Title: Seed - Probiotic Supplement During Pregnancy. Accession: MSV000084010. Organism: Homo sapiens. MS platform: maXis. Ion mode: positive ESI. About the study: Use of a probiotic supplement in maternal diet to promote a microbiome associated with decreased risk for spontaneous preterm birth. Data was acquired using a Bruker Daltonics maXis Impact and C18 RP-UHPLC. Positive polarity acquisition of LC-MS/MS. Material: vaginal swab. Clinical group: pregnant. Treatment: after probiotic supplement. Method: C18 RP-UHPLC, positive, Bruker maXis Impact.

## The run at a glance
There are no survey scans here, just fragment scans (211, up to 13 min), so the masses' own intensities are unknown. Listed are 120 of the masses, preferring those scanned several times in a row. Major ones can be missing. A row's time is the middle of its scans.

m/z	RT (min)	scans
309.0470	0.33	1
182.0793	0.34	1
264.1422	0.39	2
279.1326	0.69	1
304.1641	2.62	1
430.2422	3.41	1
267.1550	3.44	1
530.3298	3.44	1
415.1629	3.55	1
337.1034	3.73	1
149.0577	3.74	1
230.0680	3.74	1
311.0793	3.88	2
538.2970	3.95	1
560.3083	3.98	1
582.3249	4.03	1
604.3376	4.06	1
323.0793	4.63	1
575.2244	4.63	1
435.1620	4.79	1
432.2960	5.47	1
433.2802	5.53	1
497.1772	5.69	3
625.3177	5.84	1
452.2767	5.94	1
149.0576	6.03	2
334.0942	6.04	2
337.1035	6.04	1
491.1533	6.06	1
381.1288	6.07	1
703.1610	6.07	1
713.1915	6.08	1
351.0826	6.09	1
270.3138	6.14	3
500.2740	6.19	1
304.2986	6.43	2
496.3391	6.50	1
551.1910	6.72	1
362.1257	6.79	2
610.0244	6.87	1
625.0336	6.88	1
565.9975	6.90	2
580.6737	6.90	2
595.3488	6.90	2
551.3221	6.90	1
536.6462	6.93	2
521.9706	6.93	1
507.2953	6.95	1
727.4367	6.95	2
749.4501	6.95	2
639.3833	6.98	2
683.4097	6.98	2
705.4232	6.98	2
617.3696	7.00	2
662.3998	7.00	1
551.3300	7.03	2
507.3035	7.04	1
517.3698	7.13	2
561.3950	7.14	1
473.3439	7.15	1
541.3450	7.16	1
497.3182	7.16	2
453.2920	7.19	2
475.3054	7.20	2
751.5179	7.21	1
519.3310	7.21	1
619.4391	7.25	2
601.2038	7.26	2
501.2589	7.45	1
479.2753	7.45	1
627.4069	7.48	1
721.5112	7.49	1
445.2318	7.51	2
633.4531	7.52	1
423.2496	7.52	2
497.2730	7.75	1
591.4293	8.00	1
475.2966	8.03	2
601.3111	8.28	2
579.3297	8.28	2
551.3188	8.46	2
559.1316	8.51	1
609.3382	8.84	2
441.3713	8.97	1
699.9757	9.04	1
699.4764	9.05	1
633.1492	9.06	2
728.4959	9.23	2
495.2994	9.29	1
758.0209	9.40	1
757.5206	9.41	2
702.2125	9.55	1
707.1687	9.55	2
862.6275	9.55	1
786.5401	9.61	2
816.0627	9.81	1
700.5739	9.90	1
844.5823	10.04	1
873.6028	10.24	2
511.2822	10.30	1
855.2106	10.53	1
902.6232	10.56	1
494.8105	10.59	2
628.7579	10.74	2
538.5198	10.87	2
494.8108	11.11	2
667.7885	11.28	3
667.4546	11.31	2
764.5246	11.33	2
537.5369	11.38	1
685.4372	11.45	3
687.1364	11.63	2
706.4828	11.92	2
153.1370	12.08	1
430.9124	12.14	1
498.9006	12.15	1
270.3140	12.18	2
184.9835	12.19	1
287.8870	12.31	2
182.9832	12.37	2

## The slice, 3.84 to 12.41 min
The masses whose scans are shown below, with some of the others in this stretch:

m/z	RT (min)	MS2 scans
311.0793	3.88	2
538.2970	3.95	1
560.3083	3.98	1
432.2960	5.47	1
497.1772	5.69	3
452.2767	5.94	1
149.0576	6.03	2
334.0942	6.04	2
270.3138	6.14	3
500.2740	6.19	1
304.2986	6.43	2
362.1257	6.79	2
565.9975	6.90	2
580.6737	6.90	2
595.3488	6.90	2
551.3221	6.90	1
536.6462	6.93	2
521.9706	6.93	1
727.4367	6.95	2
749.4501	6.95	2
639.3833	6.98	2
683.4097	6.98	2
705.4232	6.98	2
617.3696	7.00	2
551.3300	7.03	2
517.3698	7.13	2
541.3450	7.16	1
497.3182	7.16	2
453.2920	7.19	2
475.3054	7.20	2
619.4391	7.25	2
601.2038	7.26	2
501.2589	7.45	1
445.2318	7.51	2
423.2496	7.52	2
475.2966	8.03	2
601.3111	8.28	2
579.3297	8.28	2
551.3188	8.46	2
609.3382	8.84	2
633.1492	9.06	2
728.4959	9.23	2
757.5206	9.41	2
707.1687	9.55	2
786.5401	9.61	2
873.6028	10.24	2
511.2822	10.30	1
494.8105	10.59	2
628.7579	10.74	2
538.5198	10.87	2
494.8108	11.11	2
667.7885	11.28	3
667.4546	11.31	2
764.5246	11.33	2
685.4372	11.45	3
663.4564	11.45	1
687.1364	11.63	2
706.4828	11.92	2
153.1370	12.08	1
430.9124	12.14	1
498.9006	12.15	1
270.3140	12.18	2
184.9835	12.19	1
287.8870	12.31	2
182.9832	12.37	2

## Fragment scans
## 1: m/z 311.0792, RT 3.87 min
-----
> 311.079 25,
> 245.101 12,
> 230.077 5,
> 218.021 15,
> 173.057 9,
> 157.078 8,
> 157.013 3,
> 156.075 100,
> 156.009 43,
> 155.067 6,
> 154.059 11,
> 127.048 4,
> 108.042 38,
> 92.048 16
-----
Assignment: Likely Sulfadimethoxine, COc1cc(NS(=O)(=O)c2ccc(N)cc2)nc(OC)n1 (C12H14N4O4S, [M+H]+). Likely class: Benzene and substituted derivatives. A better scan would help confirm this.
Assigned peaks:
311.079 = C12H15N4O4S+ precursor
245.101 = C12H13N4O2+ (H2O2S lost)
218.021 = C6H8N3O4S+ (piece *S(=O)(=O)Nc1cc(OC)nc(OC)n1)
156.075 = C6H10N3O2+ (piece *Nc1cc(OC)nc(OC)n1)
156.009 = C6H6NO2S+ (piece *S(=O)(=O)c1ccc(N)cc1)
154.059 = C6H8N3O2+ (piece *Nc1cc(OC)nc(OC)n1)
108.042 = C6H6NO+
92.048 = C6H6N+ (piece *c1ccc(N)cc1)
Ranked candidates for C12H14N4O4S [M+H]+:
72% Sulfadimethoxine, COc1cc(NS(=O)(=O)c2ccc(N)cc2)nc(OC)n1
8% sulphamoprine, COc1cc(OC)nc(NS(=O)(=O)c2ccc(N)cc2)n1
5% Sulfadoxine, COc1ncnc(NS(=O)(=O)c2ccc(N)cc2)c1OC
15% not listed

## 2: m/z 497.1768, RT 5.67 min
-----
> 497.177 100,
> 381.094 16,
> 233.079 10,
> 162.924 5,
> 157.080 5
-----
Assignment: Ion formula probably C25H30NaO9+. A better scan would help confirm this.
Assigned peaks:
497.177 = C25H30NaO9+ precursor
381.094 = C19H18NaO7+ (C6H12O2 lost)
233.079 = C13H13O4+

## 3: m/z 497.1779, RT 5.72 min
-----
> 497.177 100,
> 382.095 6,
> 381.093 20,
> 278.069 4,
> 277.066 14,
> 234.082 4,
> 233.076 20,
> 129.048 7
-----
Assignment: C25H30NaO9+; most likely C25H30O9 as [M+Na]+. No structure assigned. Likely class: Benzene and substituted derivatives.
Assigned peaks:
497.177 = C25H30NaO9+ precursor
381.093 = C19H18NaO7+ (C6H12O2 lost)

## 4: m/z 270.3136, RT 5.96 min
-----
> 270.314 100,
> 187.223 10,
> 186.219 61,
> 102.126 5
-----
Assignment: Ion formula probably C18H40N+.
Assigned peaks:
270.314 = C18H40N+ precursor
186.219 = C12H28N+ (C6H12 lost)
102.126 = C6H16N+ (C12H24 lost)

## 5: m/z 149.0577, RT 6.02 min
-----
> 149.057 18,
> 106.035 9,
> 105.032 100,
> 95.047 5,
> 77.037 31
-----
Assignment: Ion formula probably C7H10NaO2+. Possibly formed in the source.

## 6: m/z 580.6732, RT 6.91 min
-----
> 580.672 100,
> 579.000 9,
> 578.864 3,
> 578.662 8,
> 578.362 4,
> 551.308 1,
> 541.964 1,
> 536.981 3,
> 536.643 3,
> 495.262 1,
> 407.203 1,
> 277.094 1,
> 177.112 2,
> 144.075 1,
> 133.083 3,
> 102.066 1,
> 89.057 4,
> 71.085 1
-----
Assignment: Fragments with one fitting formula: 89.057 C4H9O2+, 71.085 C5H11+. Often a marker: 89.057 (polyethylene glycol unit); isomers are possible.

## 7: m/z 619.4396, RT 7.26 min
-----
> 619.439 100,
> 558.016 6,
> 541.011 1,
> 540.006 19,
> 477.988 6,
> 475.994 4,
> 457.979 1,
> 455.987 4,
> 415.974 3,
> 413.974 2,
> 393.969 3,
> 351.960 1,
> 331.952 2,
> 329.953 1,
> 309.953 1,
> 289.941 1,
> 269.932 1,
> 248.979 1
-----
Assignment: Ion formula probably C31H64NaO10+. This ion alone may not settle the call.

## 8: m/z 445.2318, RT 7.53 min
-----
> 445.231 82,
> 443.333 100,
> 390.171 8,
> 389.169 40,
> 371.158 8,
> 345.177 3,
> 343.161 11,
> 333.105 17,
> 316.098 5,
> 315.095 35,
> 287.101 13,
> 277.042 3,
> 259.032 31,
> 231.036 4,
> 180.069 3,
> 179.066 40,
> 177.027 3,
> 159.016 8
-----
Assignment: Ion formula probably C20H39NaO7P+.
Assigned peaks:
445.231 = C20H39NaO7P+ precursor
389.169 = C16H31NaO7P+ (C4H8 lost)
371.158 = C16H29NaO6P+ (C4H10O lost)
333.105 = C12H23NaO7P+ (C8H16 lost)
315.095 = C12H21NaO6P+ (C8H18O lost)
287.101 = C11H21NaO5P+ (C9H18O2 lost)
259.032 = C8H13NaO6P+ (C12H26O lost)
179.066 = C8H12NaO3+
159.016 = C4H9NaO3P+

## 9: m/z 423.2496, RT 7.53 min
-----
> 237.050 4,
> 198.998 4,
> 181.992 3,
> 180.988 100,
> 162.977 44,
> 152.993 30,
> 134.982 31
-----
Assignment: [M+H]+ of C20H39O7P; best candidate, uncertain: dibutyl 2-dibutoxyphosphorylbutanedioate, CCCCOC(=O)CC(C(=O)OCCCC)P(=O)(OCCCC)OCCCC. Likely class: Organic phosphonic acids and derivatives.
Assigned peaks:
180.988 = C4H6O6P+
162.977 = C4H4O5P+
152.993 = C3H6O5P+
134.982 = C3H4O4P+
Ranked candidates for C20H39O7P [M+H]+:
64% dibutyl 2-dibutoxyphosphorylbutanedioate, CCCCOC(=O)CC(C(=O)OCCCC)P(=O)(OCCCC)OCCCC
36% not listed

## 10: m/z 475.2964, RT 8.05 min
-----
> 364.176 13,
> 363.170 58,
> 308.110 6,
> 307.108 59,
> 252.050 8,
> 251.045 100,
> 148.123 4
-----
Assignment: [M+H]+ of C28H43O4P; best candidate, uncertain: bis(2,4-ditert-butylphenyl) hydrogen phosphate, CC(C)(C)c1ccc(OP(=O)(O)Oc2ccc(C(C)(C)C)cc2C(C)(C)C)c(C(C)(C)C)c1. Likely class: Organic phosphoric acids and derivatives.
Assigned peaks:
363.170 = C20H28O4P+ (C8H16 lost)
307.108 = C16H20O4P+ (C12H24 lost)
Ranked candidates for C28H43O4P [M+H]+:
56% bis(2,4-ditert-butylphenyl) hydrogen phosphate, CC(C)(C)c1ccc(OP(=O)(O)Oc2ccc(C(C)(C)C)cc2C(C)(C)C)c(C(C)(C)C)c1
44% not listed

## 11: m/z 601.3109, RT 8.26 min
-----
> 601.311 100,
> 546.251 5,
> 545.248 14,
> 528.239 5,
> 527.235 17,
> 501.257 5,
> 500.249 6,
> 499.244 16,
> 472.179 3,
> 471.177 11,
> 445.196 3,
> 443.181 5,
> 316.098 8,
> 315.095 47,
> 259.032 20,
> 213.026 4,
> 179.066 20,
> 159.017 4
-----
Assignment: C28H51NaO10P+; most likely C28H51O10P as [M+Na]+. No structure assigned.
Assigned peaks:
601.311 = C28H51NaO10P+ precursor
545.248 = C24H43NaO10P+ (C4H8 lost)
527.235 = C24H41NaO9P+ (C4H10O lost)
213.026 = C7H11NaO4P+
179.066 = C8H12NaO3+

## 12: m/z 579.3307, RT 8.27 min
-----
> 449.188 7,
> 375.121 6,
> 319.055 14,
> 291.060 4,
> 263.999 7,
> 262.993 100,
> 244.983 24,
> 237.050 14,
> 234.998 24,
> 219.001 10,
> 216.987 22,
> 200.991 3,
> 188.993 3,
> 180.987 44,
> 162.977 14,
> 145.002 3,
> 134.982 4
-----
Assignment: Appears at about the same time as scan 11, and together they fit one molecule, C28H51O10P, as [M+Na]+ there and [M+H]+ here. That would make the ion C28H52O10P+.
Assigned peaks:
449.188 = C20H34O9P+ (C8H18O lost)
244.983 = C8H6O7P+
219.001 = C7H8O6P+
216.987 = C7H6O6P+
180.987 = C4H6O6P+
162.977 = C4H4O5P+
Ranked candidates for C28H51O10P [M+H]+:
13% CCCCOC(=O)CC(C(=O)OCCCC)P(=O)(OCCCC)C(CC(=O)OCCCC)C(=O)OCCCC (in silico)
87% not listed

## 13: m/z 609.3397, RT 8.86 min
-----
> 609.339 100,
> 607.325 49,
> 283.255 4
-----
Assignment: Reads as siloxane background ion. A better scan would help confirm this.

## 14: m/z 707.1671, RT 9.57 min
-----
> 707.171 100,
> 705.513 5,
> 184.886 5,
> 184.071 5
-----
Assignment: Reads as siloxane background ion. A better scan would help confirm this.

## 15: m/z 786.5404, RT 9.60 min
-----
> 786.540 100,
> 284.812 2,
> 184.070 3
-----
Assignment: Ion formula probably C44H78NNaO7P+. This ion alone may not settle the call.

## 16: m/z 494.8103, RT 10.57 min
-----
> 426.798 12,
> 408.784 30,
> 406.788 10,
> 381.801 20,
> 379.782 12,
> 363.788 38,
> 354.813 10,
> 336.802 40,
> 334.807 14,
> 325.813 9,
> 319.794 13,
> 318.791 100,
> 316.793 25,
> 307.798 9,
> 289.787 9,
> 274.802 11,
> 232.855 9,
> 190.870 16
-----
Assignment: Reads as inorganic or metal-containing ion.

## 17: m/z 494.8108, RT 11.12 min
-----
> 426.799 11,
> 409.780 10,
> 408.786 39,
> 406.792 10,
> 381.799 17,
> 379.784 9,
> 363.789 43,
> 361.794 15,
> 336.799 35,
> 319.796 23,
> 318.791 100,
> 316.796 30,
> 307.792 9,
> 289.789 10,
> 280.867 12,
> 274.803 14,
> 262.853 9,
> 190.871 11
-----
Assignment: Reads as inorganic or metal-containing ion.

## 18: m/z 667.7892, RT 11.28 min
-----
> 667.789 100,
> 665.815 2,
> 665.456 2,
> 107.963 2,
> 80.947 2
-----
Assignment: Reads as inorganic or metal-containing ion. A better scan would help confirm this.

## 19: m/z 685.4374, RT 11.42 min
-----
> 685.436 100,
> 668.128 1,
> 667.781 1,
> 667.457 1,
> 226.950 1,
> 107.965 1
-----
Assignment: Ion formula probably C42H63NaO4P+. This ion alone may not settle the call.

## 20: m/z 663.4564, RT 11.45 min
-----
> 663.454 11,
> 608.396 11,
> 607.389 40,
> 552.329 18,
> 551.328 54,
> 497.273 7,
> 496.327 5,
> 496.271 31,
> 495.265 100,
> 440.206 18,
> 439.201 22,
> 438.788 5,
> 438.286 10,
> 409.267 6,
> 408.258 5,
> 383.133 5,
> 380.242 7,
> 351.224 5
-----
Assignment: Formula C42H63O4P, ion [M+H]+. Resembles Tris(2,4-di-tert-butylphenyl)phosphate (CC(C)(C)c1ccc(OP(=O)(Oc2ccc(C(C)(C)C)cc2C(C)(C)C)Oc2ccc(C(C)(C)C)cc2C(C)(C)C)c(C(C)(C)C)c1) but not peak for peak; possibly an isomer. (Organic acids and derivatives > Organic phosphoric acids and derivatives).
Assigned peaks:
663.454 = C42H64O4P+ precursor
607.389 = C38H56O4P+ (C4H8 lost)
551.328 = C34H48O4P+ (C8H16 lost)
495.265 = C30H40O4P+ (C12H24 lost)
439.201 = C26H32O4P+

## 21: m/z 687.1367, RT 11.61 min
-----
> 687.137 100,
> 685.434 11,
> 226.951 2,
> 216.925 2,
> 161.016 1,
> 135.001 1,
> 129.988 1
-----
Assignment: Reads as inorganic or metal-containing ion. A better scan would help confirm this.

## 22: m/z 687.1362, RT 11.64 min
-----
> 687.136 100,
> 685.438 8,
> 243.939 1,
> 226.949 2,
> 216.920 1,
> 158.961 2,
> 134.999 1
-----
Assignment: Reads as inorganic or metal-containing ion. A better scan would help confirm this.

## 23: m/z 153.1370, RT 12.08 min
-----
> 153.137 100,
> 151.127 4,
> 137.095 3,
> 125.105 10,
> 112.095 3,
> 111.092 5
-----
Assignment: The ion is C9H17N2+. Likely class: Azepanes. A better scan would help confirm this.
Assigned peaks:
153.137 = C9H17N2+ precursor
125.105 = C7H13N2+ (C2H4 lost)
111.092 = C6H11N2+ (C3H6 lost)

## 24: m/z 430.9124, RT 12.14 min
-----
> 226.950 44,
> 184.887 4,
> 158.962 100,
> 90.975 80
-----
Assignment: Reads as salt cluster ion.

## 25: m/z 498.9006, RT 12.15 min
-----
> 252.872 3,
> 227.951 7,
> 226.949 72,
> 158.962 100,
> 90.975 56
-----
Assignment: Reads as salt cluster ion.

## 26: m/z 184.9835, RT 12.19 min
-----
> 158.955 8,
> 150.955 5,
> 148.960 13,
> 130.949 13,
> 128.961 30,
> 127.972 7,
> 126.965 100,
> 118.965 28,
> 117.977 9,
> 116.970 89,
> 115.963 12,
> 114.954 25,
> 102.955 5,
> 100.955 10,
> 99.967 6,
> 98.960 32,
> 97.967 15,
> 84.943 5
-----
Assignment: Reads as inorganic or metal-containing ion.

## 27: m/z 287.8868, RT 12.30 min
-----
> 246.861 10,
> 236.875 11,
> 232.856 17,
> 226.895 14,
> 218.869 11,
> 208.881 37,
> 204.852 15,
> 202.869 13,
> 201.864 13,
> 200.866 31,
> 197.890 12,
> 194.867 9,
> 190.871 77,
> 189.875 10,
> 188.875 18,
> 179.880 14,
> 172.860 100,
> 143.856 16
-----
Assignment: Reads as inorganic or metal-containing ion.

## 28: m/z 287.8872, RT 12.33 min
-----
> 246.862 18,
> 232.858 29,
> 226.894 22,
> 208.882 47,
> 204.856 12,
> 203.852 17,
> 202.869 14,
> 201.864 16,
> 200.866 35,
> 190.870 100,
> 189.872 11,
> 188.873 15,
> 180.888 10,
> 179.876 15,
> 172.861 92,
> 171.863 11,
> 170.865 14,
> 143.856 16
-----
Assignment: Reads as inorganic or metal-containing ion.

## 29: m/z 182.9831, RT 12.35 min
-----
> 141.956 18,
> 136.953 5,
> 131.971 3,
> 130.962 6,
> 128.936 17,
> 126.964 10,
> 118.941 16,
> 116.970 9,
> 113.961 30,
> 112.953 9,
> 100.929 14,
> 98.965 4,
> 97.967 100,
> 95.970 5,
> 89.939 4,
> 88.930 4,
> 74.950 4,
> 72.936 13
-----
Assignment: Reads as inorganic or metal-containing ion.

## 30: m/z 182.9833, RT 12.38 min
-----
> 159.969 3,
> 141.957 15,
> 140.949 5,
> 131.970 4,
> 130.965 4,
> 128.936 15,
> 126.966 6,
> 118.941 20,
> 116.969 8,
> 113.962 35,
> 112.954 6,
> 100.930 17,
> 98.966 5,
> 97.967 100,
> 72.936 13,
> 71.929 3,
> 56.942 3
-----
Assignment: Reads as inorganic or metal-containing ion.

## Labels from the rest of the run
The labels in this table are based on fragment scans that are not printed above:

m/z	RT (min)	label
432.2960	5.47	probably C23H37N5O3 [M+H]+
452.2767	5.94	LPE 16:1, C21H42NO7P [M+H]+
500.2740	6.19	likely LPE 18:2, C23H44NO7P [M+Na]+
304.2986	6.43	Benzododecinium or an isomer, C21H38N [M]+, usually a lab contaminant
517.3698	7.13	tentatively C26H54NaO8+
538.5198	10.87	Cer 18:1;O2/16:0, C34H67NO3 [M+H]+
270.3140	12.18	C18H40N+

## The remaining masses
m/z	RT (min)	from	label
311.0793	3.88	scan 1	likely Sulfadimethoxine, C12H14N4O4S [M+H]+, often an added standard
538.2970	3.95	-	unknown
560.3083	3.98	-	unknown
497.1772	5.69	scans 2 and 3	probably C25H30O9 [M+Na]+
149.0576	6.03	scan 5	tentatively C7H10NaO2+
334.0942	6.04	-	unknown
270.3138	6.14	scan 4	tentatively C18H40N+
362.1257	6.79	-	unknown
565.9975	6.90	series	likely a PEG-type polymer or detergent, in a series with steps of C2H4O
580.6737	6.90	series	likely a PEG-type polymer or detergent, in a series with steps of C2H4O
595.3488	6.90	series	likely a PEG-type polymer or detergent, in a series with steps of C2H4O
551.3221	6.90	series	likely a PEG-type polymer or detergent, in a series with steps of C2H4O
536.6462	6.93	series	likely a PEG-type polymer or detergent, in a series with steps of C2H4O
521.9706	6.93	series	likely a PEG-type polymer or detergent, in a series with steps of C2H4O
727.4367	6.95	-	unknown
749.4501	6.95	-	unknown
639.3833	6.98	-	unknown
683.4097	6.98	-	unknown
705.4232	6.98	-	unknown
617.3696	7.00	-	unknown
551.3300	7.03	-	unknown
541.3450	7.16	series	likely a PEG-type polymer or detergent, in a series with steps of C2H4O
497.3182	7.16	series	likely a PEG-type polymer or detergent, in a series with steps of C2H4O
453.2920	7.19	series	likely a PEG-type polymer or detergent, in a series with steps of C2H4O
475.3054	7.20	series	likely a PEG-type polymer or detergent, in a series with steps of C2H4O
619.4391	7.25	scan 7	tentatively C31H64NaO10+
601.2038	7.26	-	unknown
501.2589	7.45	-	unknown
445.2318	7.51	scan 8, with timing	probably [M+Na]+ of the molecule that gives 423.2496 (tentatively dibutyl 2-dibutoxyphosphorylbutanedioate), usually a lab contaminant
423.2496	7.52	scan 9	tentatively dibutyl 2-dibutoxyphosphorylbutanedioate, C20H39O7P [M+H]+, usually a lab contaminant
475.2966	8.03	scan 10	tentatively bis(2,4-ditert-butylphenyl) hydrogen phosphate, C28H43O4P [M+H]+, usually a lab contaminant
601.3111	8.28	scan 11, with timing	probably [M+Na]+ of the molecule that gives 579.3297 (C28H51O10P)
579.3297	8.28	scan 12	probably C28H51O10P [M+H]+
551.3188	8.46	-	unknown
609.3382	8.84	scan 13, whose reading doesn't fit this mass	unknown
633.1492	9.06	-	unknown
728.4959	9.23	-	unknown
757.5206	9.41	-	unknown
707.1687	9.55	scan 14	probably a siloxane background ion
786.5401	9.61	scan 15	tentatively C44H78NNaO7P+
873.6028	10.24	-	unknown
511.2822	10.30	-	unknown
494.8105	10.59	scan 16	probably an inorganic or metal-containing ion
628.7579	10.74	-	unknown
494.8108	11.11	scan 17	probably an inorganic or metal-containing ion
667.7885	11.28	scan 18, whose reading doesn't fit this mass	unknown
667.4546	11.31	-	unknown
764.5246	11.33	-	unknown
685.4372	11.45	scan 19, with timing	probably [M+Na]+ of the molecule that gives 663.4564 (tentatively Tris(2,4-di-tert-butylphenyl)phosphate or an isomer), usually a lab contaminant
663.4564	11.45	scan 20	tentatively Tris(2,4-di-tert-butylphenyl)phosphate or an isomer, C42H63O4P [M+H]+, usually a lab contaminant
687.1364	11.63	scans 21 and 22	probably an inorganic or metal-containing ion
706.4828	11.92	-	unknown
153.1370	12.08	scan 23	probably C9H17N2+
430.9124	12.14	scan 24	probably a salt cluster ion
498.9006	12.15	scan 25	probably a salt cluster ion
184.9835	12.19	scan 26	probably an inorganic or metal-containing ion
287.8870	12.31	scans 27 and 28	probably an inorganic or metal-containing ion
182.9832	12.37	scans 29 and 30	probably an inorganic or metal-containing ion

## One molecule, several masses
- At 7.52 min, 2 masses probably come from one molecule, tentatively dibutyl 2-dibutoxyphosphorylbutanedioate (C20H39O7P), usually a lab contaminant: 423.2496 [M+H]+ and 445.2318 [M+Na]+.
- At 8.28 min, 2 masses probably come from one molecule, C28H51O10P: 579.3297 [M+H]+ and 601.3111 [M+Na]+.
- At 11.45 min, 2 masses probably come from one molecule, tentatively Tris(2,4-di-tert-butylphenyl)phosphate or an isomer (C42H63O4P), usually a lab contaminant: 663.4564 [M+H]+ and 685.4372 [M+Na]+.